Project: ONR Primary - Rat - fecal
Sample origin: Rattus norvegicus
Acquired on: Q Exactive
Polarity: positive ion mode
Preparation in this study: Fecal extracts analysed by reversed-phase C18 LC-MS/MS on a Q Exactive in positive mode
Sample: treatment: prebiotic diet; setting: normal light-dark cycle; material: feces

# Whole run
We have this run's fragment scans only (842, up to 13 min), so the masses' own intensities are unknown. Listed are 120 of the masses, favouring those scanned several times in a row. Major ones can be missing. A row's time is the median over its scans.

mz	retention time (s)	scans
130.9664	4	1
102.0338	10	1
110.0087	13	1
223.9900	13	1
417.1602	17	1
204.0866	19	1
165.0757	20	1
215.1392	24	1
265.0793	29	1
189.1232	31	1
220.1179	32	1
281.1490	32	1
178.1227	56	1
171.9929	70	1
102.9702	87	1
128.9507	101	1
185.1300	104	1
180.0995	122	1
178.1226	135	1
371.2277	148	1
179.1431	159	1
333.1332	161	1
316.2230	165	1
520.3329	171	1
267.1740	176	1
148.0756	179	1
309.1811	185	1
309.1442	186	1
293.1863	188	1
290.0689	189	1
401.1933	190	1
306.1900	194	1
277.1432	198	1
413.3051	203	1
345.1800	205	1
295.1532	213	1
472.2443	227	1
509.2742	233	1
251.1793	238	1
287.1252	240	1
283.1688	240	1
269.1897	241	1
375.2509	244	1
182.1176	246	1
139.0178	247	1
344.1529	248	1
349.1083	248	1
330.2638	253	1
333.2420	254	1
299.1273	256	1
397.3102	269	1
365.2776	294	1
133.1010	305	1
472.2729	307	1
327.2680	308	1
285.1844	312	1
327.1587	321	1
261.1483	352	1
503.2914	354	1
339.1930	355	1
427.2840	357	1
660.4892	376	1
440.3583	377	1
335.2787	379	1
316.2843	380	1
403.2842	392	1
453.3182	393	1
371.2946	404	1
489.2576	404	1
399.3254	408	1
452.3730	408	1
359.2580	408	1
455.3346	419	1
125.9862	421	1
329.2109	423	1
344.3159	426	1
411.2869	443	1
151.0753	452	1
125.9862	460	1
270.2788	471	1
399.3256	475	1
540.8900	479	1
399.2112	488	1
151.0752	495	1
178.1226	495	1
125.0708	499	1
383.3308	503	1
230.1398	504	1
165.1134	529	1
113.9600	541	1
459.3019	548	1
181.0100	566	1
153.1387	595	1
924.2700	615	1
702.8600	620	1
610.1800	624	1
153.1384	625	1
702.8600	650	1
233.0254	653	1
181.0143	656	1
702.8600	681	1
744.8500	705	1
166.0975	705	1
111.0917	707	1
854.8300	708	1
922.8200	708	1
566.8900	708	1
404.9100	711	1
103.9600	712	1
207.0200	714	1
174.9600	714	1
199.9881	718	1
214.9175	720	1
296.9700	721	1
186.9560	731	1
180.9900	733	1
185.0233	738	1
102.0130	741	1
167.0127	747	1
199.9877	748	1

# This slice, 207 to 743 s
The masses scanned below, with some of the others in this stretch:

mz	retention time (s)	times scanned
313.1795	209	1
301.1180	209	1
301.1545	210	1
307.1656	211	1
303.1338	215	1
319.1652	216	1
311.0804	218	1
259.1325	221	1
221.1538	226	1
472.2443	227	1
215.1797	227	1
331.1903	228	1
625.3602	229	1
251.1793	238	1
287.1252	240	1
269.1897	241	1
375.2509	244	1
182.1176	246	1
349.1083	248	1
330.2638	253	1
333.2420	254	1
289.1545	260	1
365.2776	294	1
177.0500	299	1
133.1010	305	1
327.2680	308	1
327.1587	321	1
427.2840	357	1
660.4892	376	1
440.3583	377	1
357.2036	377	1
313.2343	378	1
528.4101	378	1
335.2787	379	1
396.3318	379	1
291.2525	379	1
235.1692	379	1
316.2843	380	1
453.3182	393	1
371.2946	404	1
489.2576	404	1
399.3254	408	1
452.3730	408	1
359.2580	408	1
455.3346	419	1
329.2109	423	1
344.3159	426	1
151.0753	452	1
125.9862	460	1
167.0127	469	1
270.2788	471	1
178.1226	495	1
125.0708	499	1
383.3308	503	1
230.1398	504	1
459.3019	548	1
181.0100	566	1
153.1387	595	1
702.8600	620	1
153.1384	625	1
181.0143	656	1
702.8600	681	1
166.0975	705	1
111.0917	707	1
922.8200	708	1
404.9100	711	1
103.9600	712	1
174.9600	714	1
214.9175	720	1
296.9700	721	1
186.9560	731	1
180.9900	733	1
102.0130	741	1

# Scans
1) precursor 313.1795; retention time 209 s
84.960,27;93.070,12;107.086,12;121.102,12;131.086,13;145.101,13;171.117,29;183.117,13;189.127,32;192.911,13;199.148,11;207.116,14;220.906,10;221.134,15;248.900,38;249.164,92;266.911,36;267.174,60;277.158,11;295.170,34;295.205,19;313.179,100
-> Composition C20H25O3+; not identified further. (p = 0.90).
Peak assignments: 93.070 C7H9+; 107.086 C8H11+; 121.102 C9H13+; 131.086 C10H11+; 145.101 C11H13+; 171.117 C13H15+; 183.117 C14H15+; 189.127 C13H17O+; 199.148 C15H19+; 207.116 C16H15+; 249.164 C19H21+ loss of CH2O2 + H2O; 267.174 C19H23O+ loss of CH2O2; 277.158 C20H21O+ loss of 2 H2O; 295.170 C20H23O2+ loss of H2O; 313.179 precursor

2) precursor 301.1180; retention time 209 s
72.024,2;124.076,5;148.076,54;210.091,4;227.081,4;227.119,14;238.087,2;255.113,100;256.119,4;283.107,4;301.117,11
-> Ion C16H17N2O4+, likely [M+H]+ of C16H16N2O4; structure open. (p = 0.89).
Peak assignments: 124.076 C7H10NO+; 148.076 C9H10NO+; 227.081 C13H11N2O2+ loss of C3H6O2; 227.119 C14H15N2O+ loss of C2H2O3; 255.113 C15H15N2O2+ loss of CH2O2; 283.107 C16H15N2O3+ loss of H2O; 301.117 precursor

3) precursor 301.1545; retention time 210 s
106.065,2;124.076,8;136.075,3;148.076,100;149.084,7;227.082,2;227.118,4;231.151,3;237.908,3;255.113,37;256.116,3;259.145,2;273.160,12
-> Composition C17H21N2O3+; not identified further. (p = 1.00).
Peak assignments: 124.076 C7H10NO+; 148.076 C9H10NO+; 227.118 C14H15N2O+ loss of C3H6O2; 255.113 C15H15N2O2+ loss of C2H6O; 273.160 C16H21N2O2+ loss of CO

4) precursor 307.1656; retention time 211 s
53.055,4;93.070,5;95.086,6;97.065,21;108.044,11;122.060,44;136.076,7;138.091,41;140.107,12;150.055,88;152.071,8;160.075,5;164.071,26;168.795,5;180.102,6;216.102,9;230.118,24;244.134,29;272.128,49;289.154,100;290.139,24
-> Composition C16H23N2O4+; not identified further. (p = 0.98).
Peak assignments: 93.070 C7H9+; 95.086 C7H11+; 97.065 C6H9O+; 108.044 C6H6NO+; 122.060 C7H8NO+; 136.076 C8H10NO+; 138.091 C8H12NO+; 140.107 C8H14NO+; 150.055 C8H8NO2+; 152.071 C8H10NO2+; 160.075 C10H10NO+; 164.071 C9H10NO2+; 180.102 C10H14NO2+; 216.102 C13H14NO2+ loss of C3H9NO2; 230.118 C14H16NO2+ loss of C2H7NO2; 244.134 C15H18NO2+ loss of CH5NO2; 272.128 C16H18NO3+ loss of H2O + NH3; 289.154 C16H21N2O3+ loss of H2O; 290.139 C16H20NO4+ loss of NH3

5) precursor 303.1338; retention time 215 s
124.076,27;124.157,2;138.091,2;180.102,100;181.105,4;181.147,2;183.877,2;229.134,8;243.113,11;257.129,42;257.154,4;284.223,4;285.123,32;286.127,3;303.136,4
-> Ion C16H19N2O4+, likely [M+H]+ of C16H18N2O4; structure open. (p = 0.92).
Peak assignments: 124.076 C7H10NO+; 180.102 C10H14NO2+; 229.134 C14H17N2O+ loss of C2H2O3; 243.113 C14H15N2O2+ loss of C2H4O2; 257.129 C15H17N2O2+ loss of CH2O2; 285.123 C16H17N2O3+ loss of H2O; 303.136 precursor
Ranked candidates for C16H18N2O4 [M+H]+: C=CC1=C(C)C(=CC2=C(C)C(CCC(=O)O)C(=O)N2)NC1=O: 0.17; not listed: 0.83

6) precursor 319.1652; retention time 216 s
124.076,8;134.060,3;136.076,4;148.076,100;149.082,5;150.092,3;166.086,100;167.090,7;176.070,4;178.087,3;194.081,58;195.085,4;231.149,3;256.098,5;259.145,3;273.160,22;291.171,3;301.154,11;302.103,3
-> Ion C17H23N2O4+, likely [M+H]+ of C17H22N2O4; structure open. (p = 0.96).
Peak assignments: 124.076 C7H10NO+; 148.076 C9H10NO+; 166.086 C9H12NO2+; 194.081 C10H12NO3+; 256.098 C15H14NO3+; 273.160 C16H21N2O2+ loss of CH2O2; 301.154 C17H21N2O3+ loss of H2O

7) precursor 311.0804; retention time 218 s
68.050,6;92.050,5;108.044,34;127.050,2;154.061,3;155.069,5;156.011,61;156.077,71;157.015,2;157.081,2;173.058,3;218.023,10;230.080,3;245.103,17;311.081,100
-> Neutral formula C12H14N4O4S ([M+H]+); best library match Sulfadimethoxine, SMILES c1(OC)nc(NS(=O)(=O)c2ccc(N)cc2)cc(OC)n1. The spectrum does not separate it from Sulfadoxine (COc1ncnc(NS(=O)(=O)c2ccc(N)cc2)c1OC). Class: Benzenoids > Benzene and substituted derivatives.
Peak assignments: 92.050 C6H6N+; 108.044 C6H6NO+; 127.050 C5H7N2O2+; 154.061 C6H8N3O2+; 156.011 C6H6NO2S+; 156.077 C6H10N3O2+; 218.023 C6H8N3O4S+ loss of C6H7N; 245.103 C12H13N4O2+ loss of H2O2S; 311.081 precursor

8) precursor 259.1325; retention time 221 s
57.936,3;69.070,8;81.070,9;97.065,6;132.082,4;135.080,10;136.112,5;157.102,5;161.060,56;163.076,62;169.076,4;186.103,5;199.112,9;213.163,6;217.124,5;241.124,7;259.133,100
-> Composition C16H19O3+; not identified further. (p = 1.00).
Peak assignments: 69.070 C5H9+; 81.070 C6H9+; 97.065 C6H9O+; 135.080 C9H11O+; 157.102 C12H13+; 161.060 C10H9O2+ loss of C6H10O; 163.076 C10H11O2+ loss of C6H8O; 199.112 C14H15O+ loss of C2H4O2; 259.133 precursor

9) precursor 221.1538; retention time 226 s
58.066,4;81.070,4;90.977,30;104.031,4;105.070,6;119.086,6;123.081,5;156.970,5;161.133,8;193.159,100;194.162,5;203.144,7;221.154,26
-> Composition C14H21O2+; not identified further. (p = 1.00).
Peak assignments: 105.070 C8H9+; 119.086 C9H11+; 123.081 C8H11O+ loss of C6H10O; 161.133 C12H17+ loss of C2H4O2; 193.159 C13H21O+ loss of CO; 203.144 C14H19O+ loss of H2O; 221.154 precursor

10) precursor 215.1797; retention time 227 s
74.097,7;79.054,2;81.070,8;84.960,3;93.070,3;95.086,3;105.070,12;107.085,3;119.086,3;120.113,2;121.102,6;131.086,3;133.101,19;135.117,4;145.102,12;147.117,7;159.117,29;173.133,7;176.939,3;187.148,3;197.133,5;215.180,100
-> Composition C16H23+; not identified further. (p = 1.00).
Peak assignments: 79.054 C6H7+; 81.070 C6H9+; 93.070 C7H9+; 95.086 C7H11+; 105.070 C8H9+; 107.085 C8H11+; 119.086 C9H11+ loss of C7H12; 121.102 C9H13+ loss of C7H10; 131.086 C10H11+ loss of C6H12; 133.101 C10H13+ loss of C6H10; 135.117 C10H15+ loss of C6H8; 145.102 C11H13+ loss of C5H10; 147.117 C11H15+ loss of C5H8; 159.117 C12H15+ loss of C4H8; 173.133 C13H17+ loss of C3H6; 187.148 C14H19+ loss of C2H4; 215.180 precursor

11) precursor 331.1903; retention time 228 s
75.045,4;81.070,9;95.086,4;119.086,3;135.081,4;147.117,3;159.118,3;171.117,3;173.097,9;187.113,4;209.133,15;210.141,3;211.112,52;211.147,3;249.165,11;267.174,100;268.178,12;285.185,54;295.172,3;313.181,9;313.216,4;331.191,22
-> Composition C20H27O4+; not identified further. (p = 1.00). Likely class: Prenol lipids.
Peak assignments: 75.045 C3H7O2+; 81.070 C6H9+; 95.086 C7H11+; 135.081 C9H11O+; 173.097 C12H13O+; 209.133 C16H17+; 211.112 C15H15O+; 249.165 C19H21+; 267.174 C19H23O+ loss of CH2O2 + H2O; 285.185 C19H25O2+ loss of CH2O2; 313.181 C20H25O3+ loss of H2O; 331.191 precursor

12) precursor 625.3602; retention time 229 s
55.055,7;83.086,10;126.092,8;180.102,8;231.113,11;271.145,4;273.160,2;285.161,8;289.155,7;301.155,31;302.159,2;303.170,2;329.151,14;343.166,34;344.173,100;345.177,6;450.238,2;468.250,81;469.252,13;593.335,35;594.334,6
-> Ion C34H49N4O7+, likely [M+H]+ of C34H48N4O7; structure open. (p = 0.98). Likely class: Tetrapyrroles and derivatives.
Peak assignments: 55.055 C4H7+; 83.086 C6H11+; 126.092 C7H12NO+; 180.102 C10H14NO2+; 231.113 C13H15N2O2+; 271.145 C16H19N2O2+; 285.161 C17H21N2O2+; 289.155 C16H21N2O3+; 301.155 C17H21N2O3+; 329.151 C18H21N2O4+; 343.166 C19H23N2O4+; 344.173 C19H24N2O4+•; 468.250 C26H34N3O5+; 593.335 C33H45N4O6+ loss of CH4O

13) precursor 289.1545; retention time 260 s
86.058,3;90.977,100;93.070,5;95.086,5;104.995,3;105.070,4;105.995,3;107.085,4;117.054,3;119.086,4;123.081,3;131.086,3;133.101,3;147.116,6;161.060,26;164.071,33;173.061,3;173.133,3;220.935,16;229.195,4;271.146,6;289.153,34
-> Composition C16H21N2O3+; not identified further. This scan alone may not settle the call.

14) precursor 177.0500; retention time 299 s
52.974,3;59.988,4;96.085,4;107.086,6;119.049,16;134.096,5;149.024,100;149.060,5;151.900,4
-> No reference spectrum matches. No confident formula.

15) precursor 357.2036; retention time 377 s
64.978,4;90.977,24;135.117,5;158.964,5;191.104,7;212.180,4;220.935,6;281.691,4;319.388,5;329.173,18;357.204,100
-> Best ion formula, uncertain: C20H30NaO4+. This scan alone may not settle the call.

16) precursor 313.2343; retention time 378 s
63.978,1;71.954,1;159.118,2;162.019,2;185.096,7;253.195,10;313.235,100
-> Composition C16H34NaO4+; not identified further. Another ion of the same compound would help confirm this.

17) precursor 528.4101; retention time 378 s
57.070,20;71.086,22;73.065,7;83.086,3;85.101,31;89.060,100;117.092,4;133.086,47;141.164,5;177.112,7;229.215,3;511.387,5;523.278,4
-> [M+NH4]+ of C26H54O9; probably CCCCCCCCCCOCCOCCOCCOCCOCCOCCOCCOCCO or a near isomer. (p = 0.71). Likely class: Organooxygen compounds.
Peak assignments: 57.070 C4H9+; 71.086 C5H11+; 73.065 C4H9O+; 85.101 C6H13+; 89.060 C4H9O2+; 117.092 C6H13O2+; 133.086 C6H13O3+; 141.164 C10H21+; 177.112 C8H17O4+

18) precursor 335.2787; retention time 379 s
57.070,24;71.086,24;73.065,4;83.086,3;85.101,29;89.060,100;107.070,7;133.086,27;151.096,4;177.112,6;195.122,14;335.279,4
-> Tentatively 2-[2-[2-(2-decoxyethoxy)ethoxy]ethoxy]ethanol, CCCCCCCCCCOCCOCCOCCOCCO or a related isomer (C18H38O5, [M+H]+). (p = 0.70). Likely class: Organooxygen compounds.
Peak assignments: 57.070 C4H9+; 71.086 C5H11+; 85.101 C6H13+; 107.070 C4H11O3+; 195.122 C8H19O5+; 335.279 precursor

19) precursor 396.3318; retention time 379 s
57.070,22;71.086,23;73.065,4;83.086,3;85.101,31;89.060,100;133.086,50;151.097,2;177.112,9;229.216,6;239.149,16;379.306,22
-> Tentatively 2-[2-[2-[2-(2-decoxyethoxy)ethoxy]ethoxy]ethoxy]ethanol, CCCCCCCCCCOCCOCCOCCOCCOCCO or a related isomer (C20H42O6, [M+NH4]+). (p = 0.53). Likely class: Organooxygen compounds.
Peak assignments: 57.070 C4H9+; 71.086 C5H11+; 73.065 C4H9O+; 85.101 C6H13+; 89.060 C4H9O2+; 133.086 C6H13O3+; 177.112 C8H17O4+; 239.149 C10H23O6+; 379.306 C20H43O6+ loss of NH3

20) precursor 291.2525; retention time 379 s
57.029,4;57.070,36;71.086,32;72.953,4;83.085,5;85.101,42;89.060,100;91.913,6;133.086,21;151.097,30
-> [M+H]+ of C16H34O4; probably 2-[2-(2-decoxyethoxy)ethoxy]ethanol, CCCCCCCCCCOCCOCCOCCO or a near isomer. (p = 0.73). Likely class: Organooxygen compounds.
Peak assignments: 57.070 C4H9+; 71.086 C5H11+; 83.085 C6H11+; 85.101 C6H13+; 151.097 C6H15O4+

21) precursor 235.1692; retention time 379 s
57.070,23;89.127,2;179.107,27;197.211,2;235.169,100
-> Tentatively 3,5-Ditert-butyl-4-hydroxybenzaldehyde, CC(C)(C)c1cc(C=O)cc(C(C)(C)C)c1O or a related isomer (C15H22O2, [M+H]+). (p = 0.52).
Peak assignments: 57.070 C4H9+; 179.107 C11H15O2+ loss of C4H8; 235.169 precursor
Ranked candidates for C15H22O2 [M+H]+: 3,5-Ditert-butyl-4-hydroxybenzaldehyde, CC(C)(C)c1cc(C=O)cc(C(C)(C)C)c1O: 0.48; 3,5-Di-tert-butylsalicylaldehyde, CC(C)(C)c1cc(C=O)c(O)c(C(C)(C)C)c1: 0.08; 6-tert-butyl-2,2-dimethyl-3,4-dihydrochromen-7-ol, CC1(C)CCc2cc(C(C)(C)C)c(O)cc2O1: 0.04; not listed: 0.40

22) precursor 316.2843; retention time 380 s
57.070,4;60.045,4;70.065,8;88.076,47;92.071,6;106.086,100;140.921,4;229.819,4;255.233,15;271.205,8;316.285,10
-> [M+H]+ of C18H37NO3; probably N,N-bis(2-hydroxyethyl)tetradecanamide, CCCCCCCCCCCCCC(=O)N(CCO)CCO or a near isomer. (p = 0.72). Likely class: Fatty Acyls.
Peak assignments: 60.045 C2H6NO+; 70.065 C4H8N+; 88.076 C4H10NO+; 92.071 C3H10NO2+; 106.086 C4H12NO2+; 255.233 C16H31O2+ loss of C2H7NO; 316.285 precursor

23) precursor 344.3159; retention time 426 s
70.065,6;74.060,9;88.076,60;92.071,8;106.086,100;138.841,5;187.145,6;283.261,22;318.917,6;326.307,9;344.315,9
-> [M+H]+ of C20H41NO3; probably N,N-bis(2-hydroxyethyl)hexadecanamide, CCCCCCCCCCCCCCCC(=O)N(CCO)CCO or a near isomer. (p = 0.74). Likely class: Fatty Acyls.
Peak assignments: 70.065 C4H8N+; 74.060 C3H8NO+; 88.076 C4H10NO+; 92.071 C3H10NO2+; 106.086 C4H12NO2+; 326.307 C20H40NO2+ loss of H2O; 344.315 precursor

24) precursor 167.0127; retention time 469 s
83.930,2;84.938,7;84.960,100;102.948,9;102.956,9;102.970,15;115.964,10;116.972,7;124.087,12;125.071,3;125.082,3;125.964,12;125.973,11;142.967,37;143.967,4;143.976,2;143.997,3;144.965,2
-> Reads as inorganic or metal-containing ion. (p = 0.80)

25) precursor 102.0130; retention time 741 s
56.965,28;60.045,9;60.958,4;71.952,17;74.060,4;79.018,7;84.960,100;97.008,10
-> Reads as inorganic or metal-containing ion. (p = 0.80)

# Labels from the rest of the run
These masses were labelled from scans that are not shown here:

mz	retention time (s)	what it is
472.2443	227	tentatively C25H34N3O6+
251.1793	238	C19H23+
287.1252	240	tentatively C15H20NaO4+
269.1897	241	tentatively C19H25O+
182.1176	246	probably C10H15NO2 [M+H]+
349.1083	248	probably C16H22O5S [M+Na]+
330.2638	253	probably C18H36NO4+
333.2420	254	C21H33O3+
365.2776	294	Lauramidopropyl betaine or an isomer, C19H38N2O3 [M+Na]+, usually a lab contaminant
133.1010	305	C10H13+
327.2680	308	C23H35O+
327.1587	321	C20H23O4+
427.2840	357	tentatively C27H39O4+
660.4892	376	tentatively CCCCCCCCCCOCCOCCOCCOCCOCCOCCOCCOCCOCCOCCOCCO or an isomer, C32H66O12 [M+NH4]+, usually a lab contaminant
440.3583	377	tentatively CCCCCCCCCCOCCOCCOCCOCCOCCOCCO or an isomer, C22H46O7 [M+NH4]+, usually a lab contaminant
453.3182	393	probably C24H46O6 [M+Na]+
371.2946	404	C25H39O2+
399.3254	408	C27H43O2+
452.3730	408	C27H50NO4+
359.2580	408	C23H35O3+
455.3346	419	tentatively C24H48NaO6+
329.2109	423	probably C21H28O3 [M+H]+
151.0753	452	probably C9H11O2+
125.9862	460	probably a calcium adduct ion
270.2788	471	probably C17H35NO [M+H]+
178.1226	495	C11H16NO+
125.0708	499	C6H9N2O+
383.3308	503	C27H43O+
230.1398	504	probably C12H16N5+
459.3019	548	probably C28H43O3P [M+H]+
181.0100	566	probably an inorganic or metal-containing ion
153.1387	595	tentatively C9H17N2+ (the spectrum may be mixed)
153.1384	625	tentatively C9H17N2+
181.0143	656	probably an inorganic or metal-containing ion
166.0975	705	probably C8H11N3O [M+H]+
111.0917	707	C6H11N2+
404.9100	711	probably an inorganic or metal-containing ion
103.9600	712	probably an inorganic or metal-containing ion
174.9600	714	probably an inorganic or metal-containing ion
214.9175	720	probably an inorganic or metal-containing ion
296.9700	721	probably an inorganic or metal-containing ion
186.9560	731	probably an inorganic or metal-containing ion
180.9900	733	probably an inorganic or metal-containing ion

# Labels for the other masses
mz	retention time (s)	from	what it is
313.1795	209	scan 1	C20H25O3+
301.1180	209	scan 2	probably C16H16N2O4 [M+H]+
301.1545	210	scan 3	C17H21N2O3+
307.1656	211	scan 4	C16H23N2O4+
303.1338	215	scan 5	probably C16H18N2O4 [M+H]+
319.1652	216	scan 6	probably C17H22N2O4 [M+H]+
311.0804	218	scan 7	putatively Sulfadimethoxine or an isomer, C12H14N4O4S [M+H]+, often an added standard
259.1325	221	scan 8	C16H19O3+
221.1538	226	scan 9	C14H21O2+
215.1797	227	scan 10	C16H23+
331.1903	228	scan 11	C20H27O4+
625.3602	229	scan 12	probably C34H48N4O7 [M+H]+
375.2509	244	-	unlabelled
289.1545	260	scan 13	probably C16H21N2O3+
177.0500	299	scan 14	unlabelled
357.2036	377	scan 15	tentatively C20H30NaO4+
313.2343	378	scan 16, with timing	probably [M+Na]+ of the molecule that gives 291.2525 (likely 2-[2-(2-decoxyethoxy)ethoxy]ethanol or an isomer), usually a lab contaminant
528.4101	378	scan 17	likely CCCCCCCCCCOCCOCCOCCOCCOCCOCCOCCOCCO or an isomer, C26H54O9 [M+NH4]+, usually a lab contaminant
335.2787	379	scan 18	tentatively 2-[2-[2-(2-decoxyethoxy)ethoxy]ethoxy]ethanol or an isomer, C18H38O5 [M+H]+, usually a lab contaminant
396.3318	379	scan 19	tentatively 2-[2-[2-[2-(2-decoxyethoxy)ethoxy]ethoxy]ethoxy]ethanol or an isomer, C20H42O6 [M+NH4]+, usually a lab contaminant
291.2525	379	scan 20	likely 2-[2-(2-decoxyethoxy)ethoxy]ethanol or an isomer, C16H34O4 [M+H]+, usually a lab contaminant
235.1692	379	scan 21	tentatively 3,5-Ditert-butyl-4-hydroxybenzaldehyde or an isomer, C15H22O2 [M+H]+, usually a lab contaminant
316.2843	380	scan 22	likely N,N-bis(2-hydroxyethyl)tetradecanamide or an isomer, C18H37NO3 [M+H]+, usually a lab contaminant
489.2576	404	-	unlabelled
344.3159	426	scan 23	likely N,N-bis(2-hydroxyethyl)hexadecanamide or an isomer, C20H41NO3 [M+H]+, usually a lab contaminant
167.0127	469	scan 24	probably an inorganic or metal-containing ion
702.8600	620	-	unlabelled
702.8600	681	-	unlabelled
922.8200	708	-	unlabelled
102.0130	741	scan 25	probably an inorganic or metal-containing ion

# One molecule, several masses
- At 379 s, 2 masses probably come from one molecule, likely 2-[2-(2-decoxyethoxy)ethoxy]ethanol or an isomer (C16H34O4), usually a lab contaminant: 291.2525 [M+H]+ and 313.2343 [M+Na]+.